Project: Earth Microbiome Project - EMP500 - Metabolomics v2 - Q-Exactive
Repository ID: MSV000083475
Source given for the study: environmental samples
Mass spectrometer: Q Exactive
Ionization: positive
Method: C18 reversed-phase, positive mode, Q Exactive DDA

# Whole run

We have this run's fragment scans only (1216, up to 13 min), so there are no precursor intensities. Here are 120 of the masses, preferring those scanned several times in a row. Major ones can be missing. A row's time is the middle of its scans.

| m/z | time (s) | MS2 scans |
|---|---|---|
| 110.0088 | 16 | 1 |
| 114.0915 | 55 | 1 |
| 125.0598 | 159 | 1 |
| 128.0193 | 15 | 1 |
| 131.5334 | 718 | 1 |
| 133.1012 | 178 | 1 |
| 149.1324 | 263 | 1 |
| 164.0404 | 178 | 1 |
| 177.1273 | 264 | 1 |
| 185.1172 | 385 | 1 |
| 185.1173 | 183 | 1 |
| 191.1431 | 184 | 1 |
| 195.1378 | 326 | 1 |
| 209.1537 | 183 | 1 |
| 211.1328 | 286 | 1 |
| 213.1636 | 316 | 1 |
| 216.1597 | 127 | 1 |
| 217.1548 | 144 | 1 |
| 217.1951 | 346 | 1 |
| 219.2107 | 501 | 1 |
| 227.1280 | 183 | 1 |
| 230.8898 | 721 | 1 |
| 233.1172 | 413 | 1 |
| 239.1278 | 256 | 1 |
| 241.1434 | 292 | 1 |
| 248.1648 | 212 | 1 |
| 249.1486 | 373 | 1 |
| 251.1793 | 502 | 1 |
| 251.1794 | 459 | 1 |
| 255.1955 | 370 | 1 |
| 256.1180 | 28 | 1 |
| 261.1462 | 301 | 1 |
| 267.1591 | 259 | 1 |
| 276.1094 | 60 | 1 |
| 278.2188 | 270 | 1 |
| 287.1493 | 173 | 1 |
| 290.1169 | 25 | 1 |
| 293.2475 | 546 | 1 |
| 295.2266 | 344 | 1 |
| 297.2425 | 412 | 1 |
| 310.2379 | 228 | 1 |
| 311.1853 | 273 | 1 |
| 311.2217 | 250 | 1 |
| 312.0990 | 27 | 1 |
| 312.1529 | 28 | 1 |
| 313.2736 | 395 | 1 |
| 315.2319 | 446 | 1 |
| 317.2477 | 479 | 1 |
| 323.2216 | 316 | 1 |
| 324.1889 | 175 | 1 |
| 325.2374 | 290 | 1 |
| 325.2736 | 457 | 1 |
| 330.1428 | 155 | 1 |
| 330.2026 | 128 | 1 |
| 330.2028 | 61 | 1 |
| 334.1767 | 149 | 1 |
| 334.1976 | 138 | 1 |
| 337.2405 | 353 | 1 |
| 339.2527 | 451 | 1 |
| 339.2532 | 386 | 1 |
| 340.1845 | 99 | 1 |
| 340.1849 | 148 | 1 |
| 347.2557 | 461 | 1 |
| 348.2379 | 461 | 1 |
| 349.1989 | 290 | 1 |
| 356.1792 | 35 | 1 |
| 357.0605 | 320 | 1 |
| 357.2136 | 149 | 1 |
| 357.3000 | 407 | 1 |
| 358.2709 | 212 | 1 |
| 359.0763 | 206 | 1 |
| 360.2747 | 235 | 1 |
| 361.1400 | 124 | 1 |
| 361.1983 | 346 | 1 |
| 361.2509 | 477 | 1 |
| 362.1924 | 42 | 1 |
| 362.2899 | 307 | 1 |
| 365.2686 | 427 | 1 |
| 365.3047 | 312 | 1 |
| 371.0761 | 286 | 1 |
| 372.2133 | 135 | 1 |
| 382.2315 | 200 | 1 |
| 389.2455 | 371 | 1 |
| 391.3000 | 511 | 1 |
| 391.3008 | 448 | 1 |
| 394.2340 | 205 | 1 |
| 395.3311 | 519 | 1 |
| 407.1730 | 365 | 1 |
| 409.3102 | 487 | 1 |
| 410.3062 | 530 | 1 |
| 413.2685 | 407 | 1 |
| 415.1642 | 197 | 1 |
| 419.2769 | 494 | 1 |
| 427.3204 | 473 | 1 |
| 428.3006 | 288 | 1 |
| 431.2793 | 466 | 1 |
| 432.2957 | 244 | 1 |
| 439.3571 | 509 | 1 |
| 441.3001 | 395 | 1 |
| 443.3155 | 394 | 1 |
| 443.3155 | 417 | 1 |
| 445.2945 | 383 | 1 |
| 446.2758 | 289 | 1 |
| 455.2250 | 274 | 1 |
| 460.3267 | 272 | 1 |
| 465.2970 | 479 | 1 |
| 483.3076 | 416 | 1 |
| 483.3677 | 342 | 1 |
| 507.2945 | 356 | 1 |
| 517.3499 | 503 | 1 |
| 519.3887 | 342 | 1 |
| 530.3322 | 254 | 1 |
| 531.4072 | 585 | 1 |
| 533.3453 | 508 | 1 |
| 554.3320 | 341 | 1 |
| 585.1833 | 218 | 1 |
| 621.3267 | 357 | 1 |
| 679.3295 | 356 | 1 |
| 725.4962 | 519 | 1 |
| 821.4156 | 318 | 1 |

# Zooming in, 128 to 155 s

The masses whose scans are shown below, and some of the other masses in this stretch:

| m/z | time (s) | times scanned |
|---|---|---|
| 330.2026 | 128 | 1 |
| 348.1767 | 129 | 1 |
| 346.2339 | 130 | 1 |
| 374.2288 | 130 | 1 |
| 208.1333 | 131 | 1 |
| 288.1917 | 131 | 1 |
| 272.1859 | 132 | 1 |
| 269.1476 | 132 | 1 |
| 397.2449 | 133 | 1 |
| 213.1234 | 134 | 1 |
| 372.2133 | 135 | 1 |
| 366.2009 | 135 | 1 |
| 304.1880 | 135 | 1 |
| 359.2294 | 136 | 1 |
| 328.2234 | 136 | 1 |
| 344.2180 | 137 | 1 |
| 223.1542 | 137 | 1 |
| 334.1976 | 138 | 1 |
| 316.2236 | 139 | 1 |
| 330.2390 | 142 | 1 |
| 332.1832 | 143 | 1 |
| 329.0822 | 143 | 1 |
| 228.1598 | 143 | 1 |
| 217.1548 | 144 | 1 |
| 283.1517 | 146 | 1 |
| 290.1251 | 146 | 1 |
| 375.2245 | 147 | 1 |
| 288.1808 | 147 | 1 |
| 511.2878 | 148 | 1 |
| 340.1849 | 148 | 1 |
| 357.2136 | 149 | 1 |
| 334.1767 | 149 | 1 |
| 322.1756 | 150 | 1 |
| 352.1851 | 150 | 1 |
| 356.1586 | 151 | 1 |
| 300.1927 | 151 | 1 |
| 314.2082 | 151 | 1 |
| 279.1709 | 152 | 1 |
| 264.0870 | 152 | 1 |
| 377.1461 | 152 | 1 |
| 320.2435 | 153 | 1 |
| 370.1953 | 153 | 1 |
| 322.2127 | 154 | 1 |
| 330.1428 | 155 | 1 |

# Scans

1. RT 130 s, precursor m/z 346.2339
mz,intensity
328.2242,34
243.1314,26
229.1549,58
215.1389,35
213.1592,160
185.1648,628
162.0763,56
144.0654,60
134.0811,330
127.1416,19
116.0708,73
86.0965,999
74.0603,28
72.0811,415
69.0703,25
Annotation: C16H32N3O5+; most likely C16H31N3O5 as [M+H]+. No structure assigned. (p = 0.95).
Peak assignments: m/z 229.1549 C11H21N2O3+; m/z 213.1592 C11H21N2O2+; m/z 185.1648 C10H21N2O+; m/z 162.0763 C6H12NO4+; m/z 144.0654 C6H10NO3+; m/z 134.0811 C5H12NO3+; m/z 116.0708 C5H10NO2+; m/z 86.0965 C5H12N+; m/z 72.0811 C4H10N+

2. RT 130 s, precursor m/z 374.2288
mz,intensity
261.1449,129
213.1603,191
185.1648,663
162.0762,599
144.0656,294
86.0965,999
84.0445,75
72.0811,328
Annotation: C17H32N3O6+; most likely C17H31N3O6 as [M+H]+. No structure assigned. (p = 0.99).
Peak assignments: m/z 261.1449 C11H21N2O5+; m/z 213.1603 C11H21N2O2+; m/z 185.1648 C10H21N2O+; m/z 162.0762 C6H12NO4+; m/z 144.0656 C6H10NO3+; m/z 86.0965 C5H12N+; m/z 84.0445 C4H6NO+; m/z 72.0811 C4H10N+

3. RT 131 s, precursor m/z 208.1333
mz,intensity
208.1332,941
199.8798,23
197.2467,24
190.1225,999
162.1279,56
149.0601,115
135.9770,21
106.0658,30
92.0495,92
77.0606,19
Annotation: Composition C12H18NO2+; not identified further. (p = 1.00).
Peak assignments: m/z 208.1332 C12H18NO2+ (precursor); m/z 190.1225 C12H16NO+ loss of H2O; m/z 162.1279 C11H16N+ loss of CH2O2; m/z 149.0601 C9H9O2+ loss of C3H9N; m/z 92.0495 C6H6N+

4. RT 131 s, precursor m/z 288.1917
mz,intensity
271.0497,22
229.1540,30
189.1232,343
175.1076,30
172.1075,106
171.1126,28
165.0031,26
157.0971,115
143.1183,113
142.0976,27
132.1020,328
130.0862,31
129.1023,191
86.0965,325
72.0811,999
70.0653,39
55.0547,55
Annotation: C13H26N3O4+; most likely C13H25N3O4 as [M+H]+. No structure assigned. (p = 1.00). Likely class: Polypeptides.
Possible structures for C13H25N3O4 [M+H]+ (probability): 0.36 Val-Gly-Ile, CCC(C)C(NC(=O)CNC(=O)C(N)C(C)C)C(=O)O; 0.09 Val-Gly-Leu, CC(C)CC(NC(=O)CNC(=O)C(N)C(C)C)C(=O)O; 0.55 not listed
Peak assignments: m/z 189.1232 C8H17N2O3+ loss of C5H9NO; m/z 172.1075 C7H14N3O2+; m/z 157.0971 C7H13N2O2+; m/z 143.1183 C7H15N2O+; m/z 132.1020 C6H14NO2+; m/z 129.1023 C6H13N2O+; m/z 86.0965 C5H12N+; m/z 72.0811 C4H10N+; m/z 55.0547 C4H7+

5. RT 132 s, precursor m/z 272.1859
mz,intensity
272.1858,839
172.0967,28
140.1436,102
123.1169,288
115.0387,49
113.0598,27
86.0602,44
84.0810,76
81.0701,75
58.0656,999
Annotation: C14H26NO4+; most likely C14H25NO4 as [M+H]+. No structure assigned. (p = 0.98). Likely class: Fatty Acyls.
Possible structures for C14H25NO4 [M+H]+ (probability): 0.25 COC(=O)CCC(=O)OC1CC(C)(C)NC(C)(C)C1; 0.23 CC1(C)CC(OC(=O)CCCC(=O)O)CC(C)(C)N1; 0.04 CC(CC(=O)OC1CC(C)(C)NC(C)(C)C1)C(=O)O; 0.48 not listed
Peak assignments: m/z 272.1858 C14H26NO4+ (precursor); m/z 140.1436 C9H18N+; m/z 123.1169 C9H15+; m/z 115.0387 C5H7O3+; m/z 86.0602 C4H8NO+; m/z 84.0810 C5H10N+; m/z 81.0701 C6H9+; m/z 58.0656 C3H8N+

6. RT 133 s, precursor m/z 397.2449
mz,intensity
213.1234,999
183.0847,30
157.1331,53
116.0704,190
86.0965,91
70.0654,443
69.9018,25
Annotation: C19H33N4O5+; most likely C19H32N4O5 as [M+H]+. No structure assigned. (p = 0.99). Likely class: Polypeptides.
Possible structures for C19H32N4O5 [M+H]+ (probability): 0.09 CC(C)CC(NC(=O)C(C)N)C(=O)N1CCCC1C(=O)N1CCCC1C(=O)O (in silico); 0.07 CCC(C)C(NC(=O)C(C)N)C(=O)N1CCCC1C(=O)N1CCCC1C(=O)O (in silico); 0.03 CC(C)CC(N)C(=O)NC(C)C(=O)N1CCCC1C(=O)N1CCCC1C(=O)O (in silico); 0.81 not listed
Peak assignments: m/z 213.1234 C10H17N2O3+; m/z 157.1331 C8H17N2O+; m/z 116.0704 C5H10NO2+; m/z 86.0965 C5H12N+; m/z 70.0654 C4H8N+

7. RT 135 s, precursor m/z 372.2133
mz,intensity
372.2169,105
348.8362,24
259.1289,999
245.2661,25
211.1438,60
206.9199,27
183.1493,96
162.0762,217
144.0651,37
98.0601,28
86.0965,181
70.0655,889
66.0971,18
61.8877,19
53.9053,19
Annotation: C17H30N3O6+; most likely C17H29N3O6 as [M+H]+. No structure assigned. (p = 1.00).
Peak assignments: m/z 372.2169 C17H30N3O6+ (precursor); m/z 259.1289 C11H19N2O5+; m/z 211.1438 C11H19N2O2+; m/z 183.1493 C10H19N2O+; m/z 162.0762 C6H12NO4+; m/z 86.0965 C5H12N+; m/z 70.0655 C4H8N+

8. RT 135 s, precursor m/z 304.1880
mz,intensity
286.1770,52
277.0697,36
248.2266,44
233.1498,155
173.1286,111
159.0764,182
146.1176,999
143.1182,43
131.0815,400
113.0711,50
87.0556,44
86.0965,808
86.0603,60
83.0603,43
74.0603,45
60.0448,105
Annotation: C13H26N3O5+; most likely C13H25N3O5 as [M+H]+. No structure assigned. (p = 0.99). Likely class: Polypeptides.
Peak assignments: m/z 286.1770 C13H24N3O4+ loss of H2O; m/z 233.1498 C10H21N2O4+ loss of C3H5NO; m/z 173.1286 C8H17N2O2+; m/z 159.0764 C6H11N2O3+; m/z 146.1176 C7H16NO2+; m/z 143.1182 C7H15N2O+; m/z 113.0711 C5H9N2O+; m/z 87.0556 C3H7N2O+; m/z 86.0965 C5H12N+; m/z 86.0603 C4H8NO+; m/z 83.0603 C4H7N2+; m/z 74.0603 C3H8NO+; m/z 60.0448 C2H6NO+

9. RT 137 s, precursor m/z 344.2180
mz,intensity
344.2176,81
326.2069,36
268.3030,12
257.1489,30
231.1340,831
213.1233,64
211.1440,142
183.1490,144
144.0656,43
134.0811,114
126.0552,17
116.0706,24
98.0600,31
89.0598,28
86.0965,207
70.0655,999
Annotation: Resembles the [M+H]+ spectrum of diprotin A (CCC(C)C(N)C(=O)N1CCCC1C(=O)NC(C(=O)O)C(C)CC, m/z 342.2387); the precursor differs by +O -CH2. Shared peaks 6, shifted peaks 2. Likely C16H29N3O5, observed as [M+H]+.
Peak assignments: m/z 344.2176 C16H30N3O5+ (precursor); m/z 231.1340 C10H19N2O4+; m/z 213.1233 C10H17N2O3+; m/z 211.1440 C11H19N2O2+; m/z 183.1490 C10H19N2O+; m/z 134.0811 C5H12NO3+; m/z 126.0552 C6H8NO2+; m/z 116.0706 C5H10NO2+; m/z 98.0600 C5H8NO+; m/z 86.0965 C5H12N+; m/z 70.0655 C4H8N+

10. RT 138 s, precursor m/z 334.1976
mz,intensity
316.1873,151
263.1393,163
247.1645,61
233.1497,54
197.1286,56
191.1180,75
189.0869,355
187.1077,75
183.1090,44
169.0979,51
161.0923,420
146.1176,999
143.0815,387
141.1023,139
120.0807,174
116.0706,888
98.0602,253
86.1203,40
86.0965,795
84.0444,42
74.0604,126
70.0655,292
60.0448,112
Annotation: C14H28N3O6+; most likely C14H27N3O6 as [M+H]+. No structure assigned. (p = 1.00).
Peak assignments: m/z 316.1873 C14H26N3O5+ loss of H2O; m/z 263.1393 C14H19N2O3+; m/z 247.1645 C11H23N2O4+ loss of C3H5NO2; m/z 233.1497 C10H21N2O4+; m/z 197.1286 C10H17N2O2+; m/z 191.1180 C11H15N2O+; m/z 189.0869 C7H13N2O4+; m/z 187.1077 C8H15N2O3+; m/z 169.0979 C8H13N2O2+; m/z 161.0923 C6H13N2O3+; m/z 146.1176 C7H16NO2+; m/z 143.0815 C6H11N2O2+; m/z 141.1023 C7H13N2O+; m/z 120.0807 C8H10N+; m/z 116.0706 C5H10NO2+; m/z 98.0602 C5H8NO+; m/z 86.0965 C5H12N+; m/z 84.0444 C4H6NO+; m/z 74.0604 C3H8NO+; m/z 70.0655 C4H8N+; m/z 60.0448 C2H6NO+

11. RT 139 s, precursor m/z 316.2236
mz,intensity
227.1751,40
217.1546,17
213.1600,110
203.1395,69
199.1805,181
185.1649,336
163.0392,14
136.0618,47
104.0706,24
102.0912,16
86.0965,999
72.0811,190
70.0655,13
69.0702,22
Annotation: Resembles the [M+H]+ spectrum of H-Leu-Ile-OH (CCC(C)C(NC(=O)C(N)CC(C)C)C(=O)O, m/z 245.1860); the precursor differs by +C3H5NO. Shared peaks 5, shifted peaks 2. Ion C15H30N3O4+, neutral C15H29N3O4. The link is tentative.
Peak assignments: m/z 217.1546 C10H21N2O3+ loss of C5H9NO; m/z 203.1395 C9H19N2O3+; m/z 199.1805 C11H23N2O+; m/z 185.1649 C10H21N2O+; m/z 86.0965 C5H12N+; m/z 72.0811 C4H10N+; m/z 70.0655 C4H8N+; m/z 69.0702 C5H9+

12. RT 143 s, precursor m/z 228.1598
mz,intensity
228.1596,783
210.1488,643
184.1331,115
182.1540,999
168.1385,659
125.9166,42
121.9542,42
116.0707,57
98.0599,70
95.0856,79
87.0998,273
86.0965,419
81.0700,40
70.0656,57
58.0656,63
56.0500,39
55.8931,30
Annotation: C12H22NO3+; most likely C12H21NO3 as [M+H]+. No structure assigned. (p = 0.85).
Peak assignments: m/z 228.1596 C12H22NO3+ (precursor); m/z 210.1488 C12H20NO2+ loss of H2O; m/z 184.1331 C10H18NO2+ loss of C2H4O; m/z 182.1540 C11H20NO+ loss of CH2O2; m/z 168.1385 C10H18NO+ loss of C2H4O2; m/z 116.0707 C5H10NO2+; m/z 98.0599 C5H8NO+; m/z 95.0856 C7H11+; m/z 86.0965 C5H12N+; m/z 70.0656 C4H8N+; m/z 58.0656 C3H8N+

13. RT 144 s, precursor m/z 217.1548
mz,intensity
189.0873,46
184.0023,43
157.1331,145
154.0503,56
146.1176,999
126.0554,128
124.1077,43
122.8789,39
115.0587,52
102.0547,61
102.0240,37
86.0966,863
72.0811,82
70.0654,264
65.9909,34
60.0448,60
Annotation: C10H21N2O3+; most likely C10H20N2O3 as [M+H]+. No structure assigned. (p = 0.97). Likely class: Carboxylic acids and derivatives.
Peak assignments: m/z 157.1331 C8H17N2O+ loss of C2H4O2; m/z 146.1176 C7H16NO2+ loss of C3H5NO; m/z 102.0547 C4H8NO2+; m/z 86.0966 C5H12N+; m/z 72.0811 C4H10N+; m/z 70.0654 C4H8N+; m/z 60.0448 C2H6NO+

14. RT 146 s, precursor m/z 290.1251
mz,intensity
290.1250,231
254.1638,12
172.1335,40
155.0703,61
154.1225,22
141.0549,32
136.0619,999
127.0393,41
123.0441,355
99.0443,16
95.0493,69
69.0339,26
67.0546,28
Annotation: Tentative composition C13H16N5O3+. (p = 0.59).
Peak assignments: m/z 290.1250 C13H16N5O3+ (precursor); m/z 155.0703 C8H11O3+; m/z 136.0619 C5H6N5+; m/z 127.0393 C6H7O3+; m/z 123.0441 C7H7O2+; m/z 95.0493 C6H7O+

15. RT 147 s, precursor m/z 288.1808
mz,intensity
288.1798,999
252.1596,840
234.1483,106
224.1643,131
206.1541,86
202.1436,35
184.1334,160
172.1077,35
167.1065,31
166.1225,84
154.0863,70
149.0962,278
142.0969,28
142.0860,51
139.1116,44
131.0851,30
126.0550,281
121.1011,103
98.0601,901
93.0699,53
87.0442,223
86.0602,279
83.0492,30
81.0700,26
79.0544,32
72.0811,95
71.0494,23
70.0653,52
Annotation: Composition C14H26NO5+; not identified further. (p = 0.99).
Peak assignments: m/z 288.1798 C14H26NO5+ (precursor); m/z 252.1596 C14H22NO3+ loss of 2 H2O; m/z 234.1483 C14H20NO2+ loss of 3 H2O; m/z 224.1643 C13H22NO2+ loss of CH2O2 + H2O; m/z 206.1541 C13H20NO+; m/z 184.1334 C10H18NO2+; m/z 166.1225 C10H16NO+; m/z 154.0863 C8H12NO2+; m/z 149.0962 C10H13O+; m/z 142.0860 C7H12NO2+; m/z 139.1116 C9H15O+; m/z 126.0550 C6H8NO2+; m/z 98.0601 C5H8NO+; m/z 93.0699 C7H9+; m/z 87.0442 C4H7O2+; m/z 86.0602 C4H8NO+; m/z 72.0811 C4H10N+; m/z 70.0653 C4H8N+

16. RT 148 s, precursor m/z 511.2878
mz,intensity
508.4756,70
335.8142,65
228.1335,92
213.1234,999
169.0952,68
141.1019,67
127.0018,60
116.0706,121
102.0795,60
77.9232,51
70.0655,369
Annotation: C23H39N6O7+; most likely C23H38N6O7 as [M+H]+. No structure assigned. (p = 0.97). Likely class: Polypeptides.
Peak assignments: m/z 228.1335 C10H18N3O3+; m/z 213.1234 C10H17N2O3+; m/z 141.1019 C7H13N2O+; m/z 127.0018 C5H3O4+; m/z 116.0706 C5H10NO2+; m/z 70.0655 C4H8N+

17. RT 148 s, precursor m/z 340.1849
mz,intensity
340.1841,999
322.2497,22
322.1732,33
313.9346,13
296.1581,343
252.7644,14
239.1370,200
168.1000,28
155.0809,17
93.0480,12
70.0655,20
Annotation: C14H27N3NaO5+; most likely C14H27N3O5 as [M+Na]+. No structure assigned. (p = 0.98). Likely class: Polypeptides.
Possible structures for C14H27N3O5 [M+Na]+ (probability): 0.12 COC(=O)C(CC(C)C)NC(=O)C(C)NC(=O)C(N)C(C)O (in silico); 0.04 CCC(C)C(NC(=O)C(C)NC(=O)C(N)C(C)O)C(=O)OC (in silico); 0.84 not listed
Peak assignments: m/z 340.1841 C14H27N3NaO5+ (precursor); m/z 322.1732 C14H25N3NaO4+ loss of H2O; m/z 296.1581 C12H23N3NaO4+ loss of C2H4O; m/z 239.1370 C10H20N2NaO3+; m/z 168.1000 C7H15NNaO2+; m/z 155.0809 C7H11N2O2+; m/z 70.0655 C4H8N+

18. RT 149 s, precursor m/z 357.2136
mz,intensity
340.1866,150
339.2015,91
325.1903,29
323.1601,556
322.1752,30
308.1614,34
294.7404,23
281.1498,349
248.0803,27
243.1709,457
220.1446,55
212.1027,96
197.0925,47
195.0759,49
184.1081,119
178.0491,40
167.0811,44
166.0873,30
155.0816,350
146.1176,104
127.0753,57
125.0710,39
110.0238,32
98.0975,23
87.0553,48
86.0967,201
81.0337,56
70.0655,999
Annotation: C16H29N4O5+; most likely C16H28N4O5 as [M+H]+. No structure assigned. (p = 1.00). Likely class: Carboxylic acids and derivatives.
Possible structures for C16H28N4O5 [M+H]+ (probability): 0.14 COC(=O)C(CC(C)C)NC(=O)C1CCCN1C(=O)C(N)CC(N)=O (in silico); 0.04 CCC(C)C(NC(=O)C1CCCN1C(=O)C(N)CC(N)=O)C(=O)OC (in silico); 0.82 not listed
Peak assignments: m/z 340.1866 C16H26N3O5+ loss of NH3; m/z 281.1498 C14H21N2O4+ loss of C2H8N2O; m/z 243.1709 C12H23N2O3+; m/z 220.1446 C12H18N3O+; m/z 212.1027 C9H14N3O3+; m/z 197.0925 C9H13N2O3+; m/z 195.0759 C9H11N2O3+; m/z 184.1081 C8H14N3O2+; m/z 167.0811 C8H11N2O2+; m/z 155.0816 C7H11N2O2+; m/z 146.1176 C7H16NO2+; m/z 127.0753 C7H11O2+; m/z 87.0553 C3H7N2O+; m/z 86.0967 C5H12N+; m/z 81.0337 C5H5O+; m/z 70.0655 C4H8N+

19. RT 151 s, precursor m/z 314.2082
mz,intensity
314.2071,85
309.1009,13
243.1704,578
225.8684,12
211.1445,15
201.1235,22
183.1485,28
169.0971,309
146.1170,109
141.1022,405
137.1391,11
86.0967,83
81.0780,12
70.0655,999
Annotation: C15H28N3O4+; most likely C15H27N3O4 as [M+H]+. No structure assigned. (p = 0.99). Likely class: Polypeptides.
Peak assignments: m/z 314.2071 C15H28N3O4+ (precursor); m/z 243.1704 C12H23N2O3+ loss of C3H5NO; m/z 169.0971 C8H13N2O2+; m/z 146.1170 C7H16NO2+; m/z 141.1022 C7H13N2O+; m/z 86.0967 C5H12N+; m/z 70.0655 C4H8N+

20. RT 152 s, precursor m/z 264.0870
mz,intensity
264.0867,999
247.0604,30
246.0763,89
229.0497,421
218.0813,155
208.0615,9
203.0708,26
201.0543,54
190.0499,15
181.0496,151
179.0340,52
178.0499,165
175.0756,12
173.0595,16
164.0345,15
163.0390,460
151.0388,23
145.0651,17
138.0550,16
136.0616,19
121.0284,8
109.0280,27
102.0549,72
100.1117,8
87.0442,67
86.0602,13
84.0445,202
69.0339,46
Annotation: Composition C13H14NO5+; not identified further. (p = 0.99).
Peak assignments: m/z 264.0867 C13H14NO5+ (precursor); m/z 247.0604 C13H11O5+ loss of NH3; m/z 246.0763 C13H12NO4+ loss of H2O; m/z 229.0497 C13H9O4+ loss of H2O + NH3; m/z 218.0813 C12H12NO3+ loss of CH2O2; m/z 203.0708 C12H11O3+ loss of CH3NO2; m/z 201.0543 C12H9O3+ loss of CH5NO2; m/z 181.0496 C9H9O4+ loss of C4H5NO; m/z 179.0340 C9H7O4+ loss of C4H7NO; m/z 178.0499 C9H8NO3+ loss of C4H6O2; m/z 163.0390 C9H7O3+; m/z 151.0388 C8H7O3+; m/z 109.0280 C6H5O2+; m/z 102.0549 C4H8NO2+; m/z 87.0442 C4H7O2+; m/z 84.0445 C4H6NO+; m/z 69.0339 C4H5O+

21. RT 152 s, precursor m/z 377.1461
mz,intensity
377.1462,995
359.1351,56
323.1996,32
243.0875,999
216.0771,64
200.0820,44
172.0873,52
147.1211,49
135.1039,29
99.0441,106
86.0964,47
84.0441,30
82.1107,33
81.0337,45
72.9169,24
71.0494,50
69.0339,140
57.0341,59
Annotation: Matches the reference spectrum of Riboflavin. Formula C17H20N4O6, ion [M+H]+, structure Cc1cc2nc3c(=O)[nH]c(=O)nc-3n(CC(O)C(O)C(O)CO)c2cc1C. A positional isomer or stereoisomer could give the same spectrum. Compound class: Organoheterocyclic compounds / Pteridines and derivatives.
Peak assignments: m/z 377.1462 C17H21N4O6+ (precursor); m/z 359.1351 C17H19N4O5+ loss of H2O; m/z 243.0875 C12H11N4O2+ (piece *n1c2nc(=O)[nH]c(=O)c-2nc2cc(C)c(C)cc21); m/z 216.0771 C11H10N3O2+; m/z 200.0820 C11H10N3O+; m/z 172.0873 C10H10N3+; m/z 99.0441 C5H7O2+; m/z 81.0337 C5H5O+; m/z 71.0494 C4H7O+; m/z 69.0339 C4H5O+; m/z 57.0341 C3H5O+

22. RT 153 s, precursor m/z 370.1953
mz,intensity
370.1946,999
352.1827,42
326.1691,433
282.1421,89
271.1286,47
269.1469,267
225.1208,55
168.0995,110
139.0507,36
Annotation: C15H29N3NaO6+; most likely C15H29N3O6 as [M+Na]+. No structure assigned. (p = 0.96).
Peak assignments: m/z 370.1946 C15H29N3NaO6+ (precursor); m/z 326.1691 C13H25N3NaO5+ loss of C2H4O; m/z 282.1421 C11H21N3NaO4+ loss of C4H8O2; m/z 271.1286 C12H19N2O5+; m/z 269.1469 C11H22N2NaO4+; m/z 225.1208 C9H18N2NaO3+; m/z 168.0995 C7H15NNaO2+; m/z 139.0507 C6H7N2O2+

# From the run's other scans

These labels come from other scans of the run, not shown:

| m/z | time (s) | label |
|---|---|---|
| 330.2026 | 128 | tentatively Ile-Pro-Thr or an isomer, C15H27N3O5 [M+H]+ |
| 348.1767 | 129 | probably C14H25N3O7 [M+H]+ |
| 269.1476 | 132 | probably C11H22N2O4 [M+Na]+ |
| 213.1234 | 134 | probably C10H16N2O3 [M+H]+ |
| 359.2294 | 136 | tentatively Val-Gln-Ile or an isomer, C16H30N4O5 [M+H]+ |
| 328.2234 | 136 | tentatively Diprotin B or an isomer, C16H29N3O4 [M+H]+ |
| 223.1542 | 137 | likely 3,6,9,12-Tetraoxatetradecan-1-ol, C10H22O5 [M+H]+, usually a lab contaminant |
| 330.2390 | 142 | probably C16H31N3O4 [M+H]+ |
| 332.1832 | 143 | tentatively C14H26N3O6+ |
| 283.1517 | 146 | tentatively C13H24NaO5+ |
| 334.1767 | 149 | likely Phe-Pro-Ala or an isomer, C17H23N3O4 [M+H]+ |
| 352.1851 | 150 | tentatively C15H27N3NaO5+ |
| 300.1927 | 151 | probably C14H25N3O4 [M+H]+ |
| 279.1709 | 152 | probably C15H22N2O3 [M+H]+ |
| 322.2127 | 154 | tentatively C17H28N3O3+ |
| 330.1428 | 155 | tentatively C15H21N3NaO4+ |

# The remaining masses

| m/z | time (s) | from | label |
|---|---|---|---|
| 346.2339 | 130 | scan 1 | probably C16H31N3O5 [M+H]+ |
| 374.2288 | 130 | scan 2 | probably C17H31N3O6 [M+H]+ |
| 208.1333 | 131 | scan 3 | C12H18NO2+ |
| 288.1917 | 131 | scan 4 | probably C13H25N3O4 [M+H]+ |
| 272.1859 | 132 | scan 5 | probably C14H25NO4 [M+H]+ |
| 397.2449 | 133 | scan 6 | probably C19H32N4O5 [M+H]+ |
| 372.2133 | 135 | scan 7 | probably C17H29N3O6 [M+H]+ |
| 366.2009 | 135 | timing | probably [M+Na]+ of the molecule that gives 344.2180 (C16H29N3O5) |
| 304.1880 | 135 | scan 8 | probably C13H25N3O5 [M+H]+ |
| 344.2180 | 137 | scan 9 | probably C16H29N3O5 [M+H]+ |
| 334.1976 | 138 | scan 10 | probably C14H27N3O6 [M+H]+ |
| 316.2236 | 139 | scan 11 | probably C15H29N3O4 [M+H]+ |
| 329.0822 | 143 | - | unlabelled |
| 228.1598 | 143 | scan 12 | probably C12H21NO3 [M+H]+ |
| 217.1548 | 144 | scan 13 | probably C10H20N2O3 [M+H]+ |
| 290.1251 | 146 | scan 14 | tentatively C13H16N5O3+ |
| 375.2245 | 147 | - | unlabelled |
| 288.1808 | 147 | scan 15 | C14H26NO5+ |
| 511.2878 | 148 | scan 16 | probably C23H38N6O7 [M+H]+ |
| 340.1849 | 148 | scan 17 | probably C14H27N3O5 [M+Na]+ |
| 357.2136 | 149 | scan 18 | probably C16H28N4O5 [M+H]+ |
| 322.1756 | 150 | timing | probably [M+Na]+ of the molecule that gives 300.1927 (C14H25N3O4) |
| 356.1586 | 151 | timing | probably [M+Na]+ of the molecule that gives 334.1767 (likely Phe-Pro-Ala or an isomer) |
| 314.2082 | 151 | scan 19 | probably C15H27N3O4 [M+H]+ |
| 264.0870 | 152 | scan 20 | C13H14NO5+ |
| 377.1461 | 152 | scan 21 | putatively Riboflavin, C17H20N4O6 [M+H]+ |
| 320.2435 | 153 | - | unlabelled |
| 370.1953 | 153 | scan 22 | probably C15H29N3O6 [M+Na]+ |

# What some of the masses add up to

- At 137 s, 2 masses probably come from one molecule, C16H29N3O5: 344.2180 [M+H]+ and 366.2009 [M+Na]+.
- At 149 s, 2 masses probably come from one molecule, likely Phe-Pro-Ala or an isomer (C17H23N3O4): 334.1767 [M+H]+ and 356.1586 [M+Na]+.
- At 151 s, 2 masses probably come from one molecule, C14H25N3O4: 300.1927 [M+H]+ and 322.1756 [M+Na]+.